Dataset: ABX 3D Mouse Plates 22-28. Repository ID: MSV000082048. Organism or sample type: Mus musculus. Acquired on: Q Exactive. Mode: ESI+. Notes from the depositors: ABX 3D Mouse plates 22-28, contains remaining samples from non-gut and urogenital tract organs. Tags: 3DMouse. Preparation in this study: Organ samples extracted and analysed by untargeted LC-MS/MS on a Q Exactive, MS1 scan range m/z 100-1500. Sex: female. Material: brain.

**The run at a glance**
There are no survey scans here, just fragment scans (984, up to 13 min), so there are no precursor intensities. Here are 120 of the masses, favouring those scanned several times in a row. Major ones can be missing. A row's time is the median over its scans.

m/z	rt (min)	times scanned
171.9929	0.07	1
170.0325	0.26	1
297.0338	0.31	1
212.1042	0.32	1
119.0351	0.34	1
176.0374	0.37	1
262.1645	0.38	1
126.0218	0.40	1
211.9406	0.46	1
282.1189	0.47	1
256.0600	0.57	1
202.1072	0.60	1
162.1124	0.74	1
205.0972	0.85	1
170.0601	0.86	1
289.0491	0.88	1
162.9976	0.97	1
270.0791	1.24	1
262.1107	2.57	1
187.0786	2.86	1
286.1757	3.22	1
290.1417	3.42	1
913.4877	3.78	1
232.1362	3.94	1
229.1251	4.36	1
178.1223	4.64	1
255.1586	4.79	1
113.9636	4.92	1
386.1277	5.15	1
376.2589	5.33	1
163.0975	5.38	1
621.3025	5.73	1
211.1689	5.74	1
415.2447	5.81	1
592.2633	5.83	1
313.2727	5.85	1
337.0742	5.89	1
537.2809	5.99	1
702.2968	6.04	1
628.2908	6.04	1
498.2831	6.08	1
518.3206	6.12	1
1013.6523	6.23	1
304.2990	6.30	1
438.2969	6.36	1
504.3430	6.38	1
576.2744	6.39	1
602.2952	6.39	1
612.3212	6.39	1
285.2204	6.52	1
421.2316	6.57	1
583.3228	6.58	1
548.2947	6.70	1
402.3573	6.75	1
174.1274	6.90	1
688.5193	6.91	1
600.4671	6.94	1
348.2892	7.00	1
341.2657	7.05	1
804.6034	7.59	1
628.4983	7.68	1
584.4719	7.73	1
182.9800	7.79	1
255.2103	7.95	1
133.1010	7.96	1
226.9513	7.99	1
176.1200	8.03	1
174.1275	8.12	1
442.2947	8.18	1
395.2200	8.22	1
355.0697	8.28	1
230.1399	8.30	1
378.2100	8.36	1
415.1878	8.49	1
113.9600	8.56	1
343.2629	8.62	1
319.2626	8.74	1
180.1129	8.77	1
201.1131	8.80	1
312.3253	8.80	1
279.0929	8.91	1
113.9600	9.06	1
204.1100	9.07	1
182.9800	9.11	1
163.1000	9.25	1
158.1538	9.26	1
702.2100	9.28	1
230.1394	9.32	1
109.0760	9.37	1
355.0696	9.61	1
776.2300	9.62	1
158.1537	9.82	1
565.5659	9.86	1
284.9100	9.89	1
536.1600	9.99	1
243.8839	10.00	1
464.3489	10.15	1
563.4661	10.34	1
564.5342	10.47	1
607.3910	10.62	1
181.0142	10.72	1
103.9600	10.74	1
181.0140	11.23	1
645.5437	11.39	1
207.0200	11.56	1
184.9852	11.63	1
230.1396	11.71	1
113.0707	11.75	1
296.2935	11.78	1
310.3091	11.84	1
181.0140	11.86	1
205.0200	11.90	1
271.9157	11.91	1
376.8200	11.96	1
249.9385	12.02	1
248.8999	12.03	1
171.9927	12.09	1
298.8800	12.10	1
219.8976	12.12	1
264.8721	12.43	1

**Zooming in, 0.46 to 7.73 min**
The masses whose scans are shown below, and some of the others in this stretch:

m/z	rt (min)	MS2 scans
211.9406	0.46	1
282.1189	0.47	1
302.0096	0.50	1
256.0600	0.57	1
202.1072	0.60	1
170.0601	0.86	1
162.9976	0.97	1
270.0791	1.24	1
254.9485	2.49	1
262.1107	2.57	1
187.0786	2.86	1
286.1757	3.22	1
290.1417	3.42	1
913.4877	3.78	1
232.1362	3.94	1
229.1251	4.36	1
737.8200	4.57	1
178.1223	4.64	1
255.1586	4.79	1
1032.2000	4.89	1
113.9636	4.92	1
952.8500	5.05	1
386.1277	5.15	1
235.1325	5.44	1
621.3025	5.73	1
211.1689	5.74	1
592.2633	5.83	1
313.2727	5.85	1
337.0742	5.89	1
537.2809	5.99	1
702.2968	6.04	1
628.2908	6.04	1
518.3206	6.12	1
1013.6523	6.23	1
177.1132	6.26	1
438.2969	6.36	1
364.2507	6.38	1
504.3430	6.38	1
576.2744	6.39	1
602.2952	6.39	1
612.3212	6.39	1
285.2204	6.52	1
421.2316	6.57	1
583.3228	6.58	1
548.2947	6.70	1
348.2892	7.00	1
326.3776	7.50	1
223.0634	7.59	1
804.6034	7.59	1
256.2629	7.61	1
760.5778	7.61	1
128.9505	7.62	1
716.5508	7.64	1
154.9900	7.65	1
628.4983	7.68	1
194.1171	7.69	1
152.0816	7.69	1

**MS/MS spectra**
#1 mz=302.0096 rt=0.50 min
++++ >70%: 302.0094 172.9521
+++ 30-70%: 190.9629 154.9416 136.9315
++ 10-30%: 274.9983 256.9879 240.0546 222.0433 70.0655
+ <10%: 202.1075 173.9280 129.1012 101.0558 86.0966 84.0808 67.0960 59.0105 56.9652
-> Likely metal adduct ion.

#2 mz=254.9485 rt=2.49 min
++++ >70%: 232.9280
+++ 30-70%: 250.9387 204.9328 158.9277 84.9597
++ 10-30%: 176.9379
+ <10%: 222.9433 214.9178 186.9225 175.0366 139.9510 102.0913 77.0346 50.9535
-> Likely inorganic or metal-containing ion.

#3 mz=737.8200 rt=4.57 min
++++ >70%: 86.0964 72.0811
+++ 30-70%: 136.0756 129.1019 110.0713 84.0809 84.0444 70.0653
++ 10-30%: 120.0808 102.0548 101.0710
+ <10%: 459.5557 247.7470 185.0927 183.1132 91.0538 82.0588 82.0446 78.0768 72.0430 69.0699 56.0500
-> Small ions: 136.0756 C8H10NO+, 120.0808 C8H10N+, 110.0713 C5H8N3+, 102.0548 C4H8NO2+, 101.0710 C4H9N2O+, 91.0538 C7H7+, 86.0964 C5H12N+, 84.0809 C5H10N+, 84.0444 C4H6NO+, 72.0811 C4H10N+, 70.0653 C4H8N+, 69.0699 C5H9+, 56.0500 C3H6N+. Often a marker: 136.0756 (tyrosine immonium), 120.0808 (phenylalanine immonium), 110.0713 (histidine immonium); isomers are possible.

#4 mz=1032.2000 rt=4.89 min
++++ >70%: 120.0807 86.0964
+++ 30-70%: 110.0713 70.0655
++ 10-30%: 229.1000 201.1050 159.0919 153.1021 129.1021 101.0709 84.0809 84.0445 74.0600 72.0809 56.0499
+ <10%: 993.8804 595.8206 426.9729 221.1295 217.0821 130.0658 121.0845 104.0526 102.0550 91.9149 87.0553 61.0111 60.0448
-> Small ions: 159.0919 C10H11N2+, 153.1021 C8H13N2O+, 129.1021 C6H13N2O+, 120.0807 C8H10N+, 110.0713 C5H8N3+, 101.0709 C4H9N2O+, 87.0553 C3H7N2O+, 86.0964 C5H12N+, 84.0809 C5H10N+, 84.0445 C4H6NO+, 74.0600 C3H8NO+, 72.0809 C4H10N+, 70.0655 C4H8N+, 56.0499 C3H6N+. Often a marker: 159.0919 (tryptophan immonium), 120.0807 (phenylalanine immonium), 110.0713 (histidine immonium); isomers are possible.

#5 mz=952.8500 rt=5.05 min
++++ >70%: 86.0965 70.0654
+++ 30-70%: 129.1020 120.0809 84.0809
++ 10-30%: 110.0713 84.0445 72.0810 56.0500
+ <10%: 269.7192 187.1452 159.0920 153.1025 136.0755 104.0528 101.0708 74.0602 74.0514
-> Small ions: 159.0920 C10H11N2+, 153.1025 C8H13N2O+, 136.0755 C8H10NO+, 129.1020 C6H13N2O+, 120.0809 C8H10N+, 110.0713 C5H8N3+, 101.0708 C4H9N2O+, 86.0965 C5H12N+, 84.0809 C5H10N+, 84.0445 C4H6NO+, 74.0602 C3H8NO+, 72.0810 C4H10N+, 70.0654 C4H8N+, 56.0500 C3H6N+. Often a marker: 120.0809 (phenylalanine immonium), 110.0713 (histidine immonium), 86.0965 (leucine or isoleucine immonium); isomers are possible.

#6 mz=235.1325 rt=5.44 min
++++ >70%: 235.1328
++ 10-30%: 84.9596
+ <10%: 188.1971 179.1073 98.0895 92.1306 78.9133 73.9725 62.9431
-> Ion formula probably C14H19O3+. This ion alone may not settle the call.

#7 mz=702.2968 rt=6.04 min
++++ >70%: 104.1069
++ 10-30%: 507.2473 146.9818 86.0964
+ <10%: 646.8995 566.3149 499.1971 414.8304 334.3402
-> Small ions: 104.1069 C5H14NO+, 86.0964 C5H12N+. Often a marker: 104.1069 (choline), 86.0964 (leucine or isoleucine immonium); isomers are possible.

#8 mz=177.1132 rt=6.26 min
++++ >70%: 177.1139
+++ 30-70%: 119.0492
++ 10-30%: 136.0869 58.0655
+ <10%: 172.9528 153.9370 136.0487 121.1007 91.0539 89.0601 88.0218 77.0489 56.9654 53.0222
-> Ion formula probably C9H13N4+. This ion alone may not settle the call.

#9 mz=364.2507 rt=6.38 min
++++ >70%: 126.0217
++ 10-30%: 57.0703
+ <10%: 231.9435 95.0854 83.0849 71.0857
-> [M+H]+ of C18H37NO4S; probably Tau-C16:0, CCCCCCCCCCCCCCCC(=O)NCCS(=O)(=O)O or a near isomer. Class: Fatty Acyls.
Peak formulas, by exact mass: m/z 126.0217 C2H8NO3S+; m/z 71.0857 C5H11+; m/z 57.0703 C4H9+

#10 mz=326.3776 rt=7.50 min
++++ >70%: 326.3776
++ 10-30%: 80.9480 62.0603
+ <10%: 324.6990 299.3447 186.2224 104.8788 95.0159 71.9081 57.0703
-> Ion formula probably C22H48N+.

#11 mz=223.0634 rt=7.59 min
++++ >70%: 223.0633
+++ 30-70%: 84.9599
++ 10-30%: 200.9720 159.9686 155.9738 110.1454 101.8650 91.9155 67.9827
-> Likely inorganic or metal-containing ion. This scan alone may not settle the call.

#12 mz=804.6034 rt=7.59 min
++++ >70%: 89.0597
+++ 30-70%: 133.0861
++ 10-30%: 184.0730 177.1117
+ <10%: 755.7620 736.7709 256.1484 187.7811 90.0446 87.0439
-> Small ions: 133.0861 C6H13O3+, 89.0597 C4H9O2+, 87.0439 C4H7O2+. Often a marker: 133.0861 (polyethylene glycol unit), 89.0597 (polyethylene glycol unit); isomers are possible.

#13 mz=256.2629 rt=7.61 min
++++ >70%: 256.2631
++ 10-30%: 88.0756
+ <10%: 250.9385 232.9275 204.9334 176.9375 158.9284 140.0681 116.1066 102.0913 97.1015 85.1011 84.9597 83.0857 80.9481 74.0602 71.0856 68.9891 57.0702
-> [M+H]+ of C16H33NO; probably Palmitamide, CCCCCCCCCCCCCCCC(N)=O or a near isomer. Class: Fatty Acyls.
Peak formulas, by exact mass: m/z 256.2631 C16H34NO+ (precursor); m/z 116.1066 C6H14NO+; m/z 102.0913 C5H12NO+; m/z 97.1015 C7H13+; m/z 88.0756 C4H10NO+; m/z 85.1011 C6H13+; m/z 83.0857 C6H11+; m/z 74.0602 C3H8NO+; m/z 71.0856 C5H11+; m/z 57.0702 C4H9+

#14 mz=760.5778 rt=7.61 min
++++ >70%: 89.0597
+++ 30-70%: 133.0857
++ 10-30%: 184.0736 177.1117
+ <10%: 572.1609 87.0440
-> Tentatively CCCCCCCCCCCCCCOCCOCCOCCOCCOCCOCCOCCOCCOCCOCCOCCOCCO or a related isomer (C38H78O13, [M+NH4]+). Class: Organooxygen compounds.
Peak formulas, by exact mass: m/z 177.1117 C8H17O4+; m/z 133.0857 C6H13O3+; m/z 89.0597 C4H9O2+; m/z 87.0440 C4H7O2+

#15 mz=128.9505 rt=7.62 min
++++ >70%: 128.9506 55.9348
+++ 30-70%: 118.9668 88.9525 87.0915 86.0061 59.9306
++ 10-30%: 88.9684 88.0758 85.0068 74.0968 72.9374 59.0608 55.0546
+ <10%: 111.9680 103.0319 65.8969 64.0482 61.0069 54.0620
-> Likely inorganic or metal-containing ion.

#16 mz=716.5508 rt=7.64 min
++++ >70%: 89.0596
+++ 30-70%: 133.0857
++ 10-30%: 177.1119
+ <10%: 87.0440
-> C36H78NO12+; most likely C36H74O12 as [M+NH4]+. No structure assigned. Class: Organooxygen compounds.
Chance of each structure for C36H74O12 [M+NH4]+: CCCCCCCCCCCCCCOCCOCCOCCOCCOCCOCCOCCOCCOCCOCCOCCO, p=0.46; not listed, p=0.54
Peak formulas, by exact mass: m/z 177.1119 C8H17O4+; m/z 133.0857 C6H13O3+; m/z 89.0596 C4H9O2+; m/z 87.0440 C4H7O2+

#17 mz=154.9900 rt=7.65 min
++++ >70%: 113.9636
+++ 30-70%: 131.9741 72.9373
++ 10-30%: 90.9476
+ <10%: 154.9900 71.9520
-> Likely inorganic or metal-containing ion.

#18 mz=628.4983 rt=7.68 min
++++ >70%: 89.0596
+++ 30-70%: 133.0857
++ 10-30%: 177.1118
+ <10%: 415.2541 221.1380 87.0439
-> Tentatively CCCCCCCCCCCCCCOCCOCCOCCOCCOCCOCCOCCOCCOCCO or a related isomer (C32H66O10, [M+NH4]+). Class: Organooxygen compounds.
Peak formulas, by exact mass: m/z 415.2541 C18H39O10+; m/z 177.1118 C8H17O4+; m/z 133.0857 C6H13O3+; m/z 89.0596 C4H9O2+; m/z 87.0439 C4H7O2+

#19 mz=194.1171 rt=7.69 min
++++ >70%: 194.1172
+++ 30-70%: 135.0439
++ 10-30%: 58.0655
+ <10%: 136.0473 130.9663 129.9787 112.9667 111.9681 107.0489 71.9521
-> Tentatively (4-carboxyphenyl)methyl-trimethylazanium, C[N+](C)(C)Cc1ccc(C(=O)O)cc1 (C11H16NO2, [M]+).
Chance of each structure for C11H16NO2 [M]+: (4-carboxyphenyl)methyl-trimethylazanium, C[N+](C)(C)Cc1ccc(C(=O)O)cc1, p=0.57; (3-carboxyphenyl)methyl-trimethylazanium, C[N+](C)(C)Cc1cccc(C(=O)O)c1, p=0.06; not listed, p=0.37
Peak formulas, by exact mass: m/z 194.1172 C11H16NO2+ (precursor); m/z 135.0439 C8H7O2+ (loss of C3H9N); m/z 107.0489 C7H7O+ (loss of C4H9NO); m/z 58.0655 C3H8N+

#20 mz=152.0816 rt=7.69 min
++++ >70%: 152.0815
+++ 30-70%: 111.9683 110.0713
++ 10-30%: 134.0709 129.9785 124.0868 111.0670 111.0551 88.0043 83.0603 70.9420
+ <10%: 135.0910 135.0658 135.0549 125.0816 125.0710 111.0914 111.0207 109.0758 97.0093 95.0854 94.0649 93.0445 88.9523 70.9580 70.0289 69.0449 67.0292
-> Ion formula probably C7H10N3O+.
Peak formulas, by exact mass: m/z 152.0815 C7H10N3O+ (precursor); m/z 135.0549 C7H7N2O+ (loss of NH3); m/z 134.0709 C7H8N3+ (loss of H2O); m/z 125.0710 C6H9N2O+ (loss of HCN); m/z 124.0868 C6H10N3+ (loss of CO); m/z 111.0551 C5H7N2O+ (loss of C2H3N); m/z 110.0713 C5H8N3+ (loss of C2H2O); m/z 109.0758 C6H9N2+ (loss of HNCO); m/z 94.0649 C6H8N+ (loss of CH2N2O); m/z 93.0445 C5H5N2+ (loss of C2H5NO); m/z 83.0603 C4H7N2+ (loss of C3H3NO); m/z 70.0289 C3H4NO+ (loss of C4H6N2); m/z 69.0449 C3H5N2+ (loss of C4H5NO); m/z 67.0292 C3H3N2+ (loss of C4H7NO)

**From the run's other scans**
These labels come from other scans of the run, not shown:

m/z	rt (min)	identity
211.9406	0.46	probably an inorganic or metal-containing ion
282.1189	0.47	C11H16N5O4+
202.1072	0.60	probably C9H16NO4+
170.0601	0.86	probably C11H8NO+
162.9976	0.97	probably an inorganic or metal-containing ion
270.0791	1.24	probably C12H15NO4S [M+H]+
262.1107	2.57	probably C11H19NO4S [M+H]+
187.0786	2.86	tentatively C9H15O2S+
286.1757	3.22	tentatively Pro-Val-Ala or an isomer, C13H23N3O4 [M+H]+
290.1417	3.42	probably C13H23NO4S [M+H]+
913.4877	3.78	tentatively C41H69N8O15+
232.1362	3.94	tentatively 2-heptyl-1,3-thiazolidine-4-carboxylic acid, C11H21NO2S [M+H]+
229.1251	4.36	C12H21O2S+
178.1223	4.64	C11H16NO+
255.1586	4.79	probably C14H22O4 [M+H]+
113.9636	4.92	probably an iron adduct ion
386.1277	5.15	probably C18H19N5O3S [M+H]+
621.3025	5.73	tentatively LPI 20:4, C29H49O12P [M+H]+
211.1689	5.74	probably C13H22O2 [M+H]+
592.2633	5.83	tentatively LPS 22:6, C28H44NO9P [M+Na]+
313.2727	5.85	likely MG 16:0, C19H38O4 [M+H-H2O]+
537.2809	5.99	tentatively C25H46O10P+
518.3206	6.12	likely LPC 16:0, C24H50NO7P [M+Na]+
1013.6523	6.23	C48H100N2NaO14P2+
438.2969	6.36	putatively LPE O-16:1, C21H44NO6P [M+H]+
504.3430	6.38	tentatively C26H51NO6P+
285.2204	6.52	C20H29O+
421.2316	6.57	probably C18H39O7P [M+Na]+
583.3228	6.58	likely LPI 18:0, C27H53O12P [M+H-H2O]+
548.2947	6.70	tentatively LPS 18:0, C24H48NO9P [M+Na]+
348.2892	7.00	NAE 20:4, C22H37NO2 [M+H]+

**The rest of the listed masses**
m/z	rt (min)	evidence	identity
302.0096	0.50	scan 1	probably a metal adduct ion
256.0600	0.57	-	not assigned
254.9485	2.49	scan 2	probably an inorganic or metal-containing ion
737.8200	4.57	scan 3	not assigned
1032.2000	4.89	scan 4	not assigned
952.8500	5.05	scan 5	not assigned
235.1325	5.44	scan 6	tentatively C14H19O3+
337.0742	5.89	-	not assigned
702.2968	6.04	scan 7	not assigned
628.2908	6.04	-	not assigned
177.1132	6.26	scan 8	tentatively C9H13N4+
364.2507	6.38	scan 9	likely Tau-C16:0 or an isomer, C18H37NO4S [M+H]+
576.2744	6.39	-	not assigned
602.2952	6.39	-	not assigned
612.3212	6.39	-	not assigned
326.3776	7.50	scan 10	tentatively C22H48N+
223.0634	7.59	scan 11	probably an inorganic or metal-containing ion
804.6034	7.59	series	probably a PEG-type polymer or detergent, in a series with steps of C2H4O
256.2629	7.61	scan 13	likely Palmitamide or an isomer, C16H33NO [M+H]+, usually a lab contaminant
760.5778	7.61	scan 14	tentatively CCCCCCCCCCCCCCOCCOCCOCCOCCOCCOCCOCCOCCOCCOCCOCCOCCO or an isomer, C38H78O13 [M+NH4]+, usually a lab contaminant
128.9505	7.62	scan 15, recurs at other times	probably an inorganic or metal-containing ion (perhaps background, or a peak's tail)
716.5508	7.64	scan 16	probably C36H74O12 [M+NH4]+, in a PEG-type series, so probably a contaminant
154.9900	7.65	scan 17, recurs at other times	probably an inorganic or metal-containing ion (perhaps background, or a peak's tail)
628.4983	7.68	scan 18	tentatively CCCCCCCCCCCCCCOCCOCCOCCOCCOCCOCCOCCOCCOCCO or an isomer, C32H66O10 [M+NH4]+, usually a lab contaminant
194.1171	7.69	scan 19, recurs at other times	tentatively (4-carboxyphenyl)methyl-trimethylazanium, C11H16NO2 [M]+, usually a lab contaminant (perhaps background, or a peak's tail)
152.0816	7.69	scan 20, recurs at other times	tentatively C7H10N3O+ (perhaps background, or a peak's tail)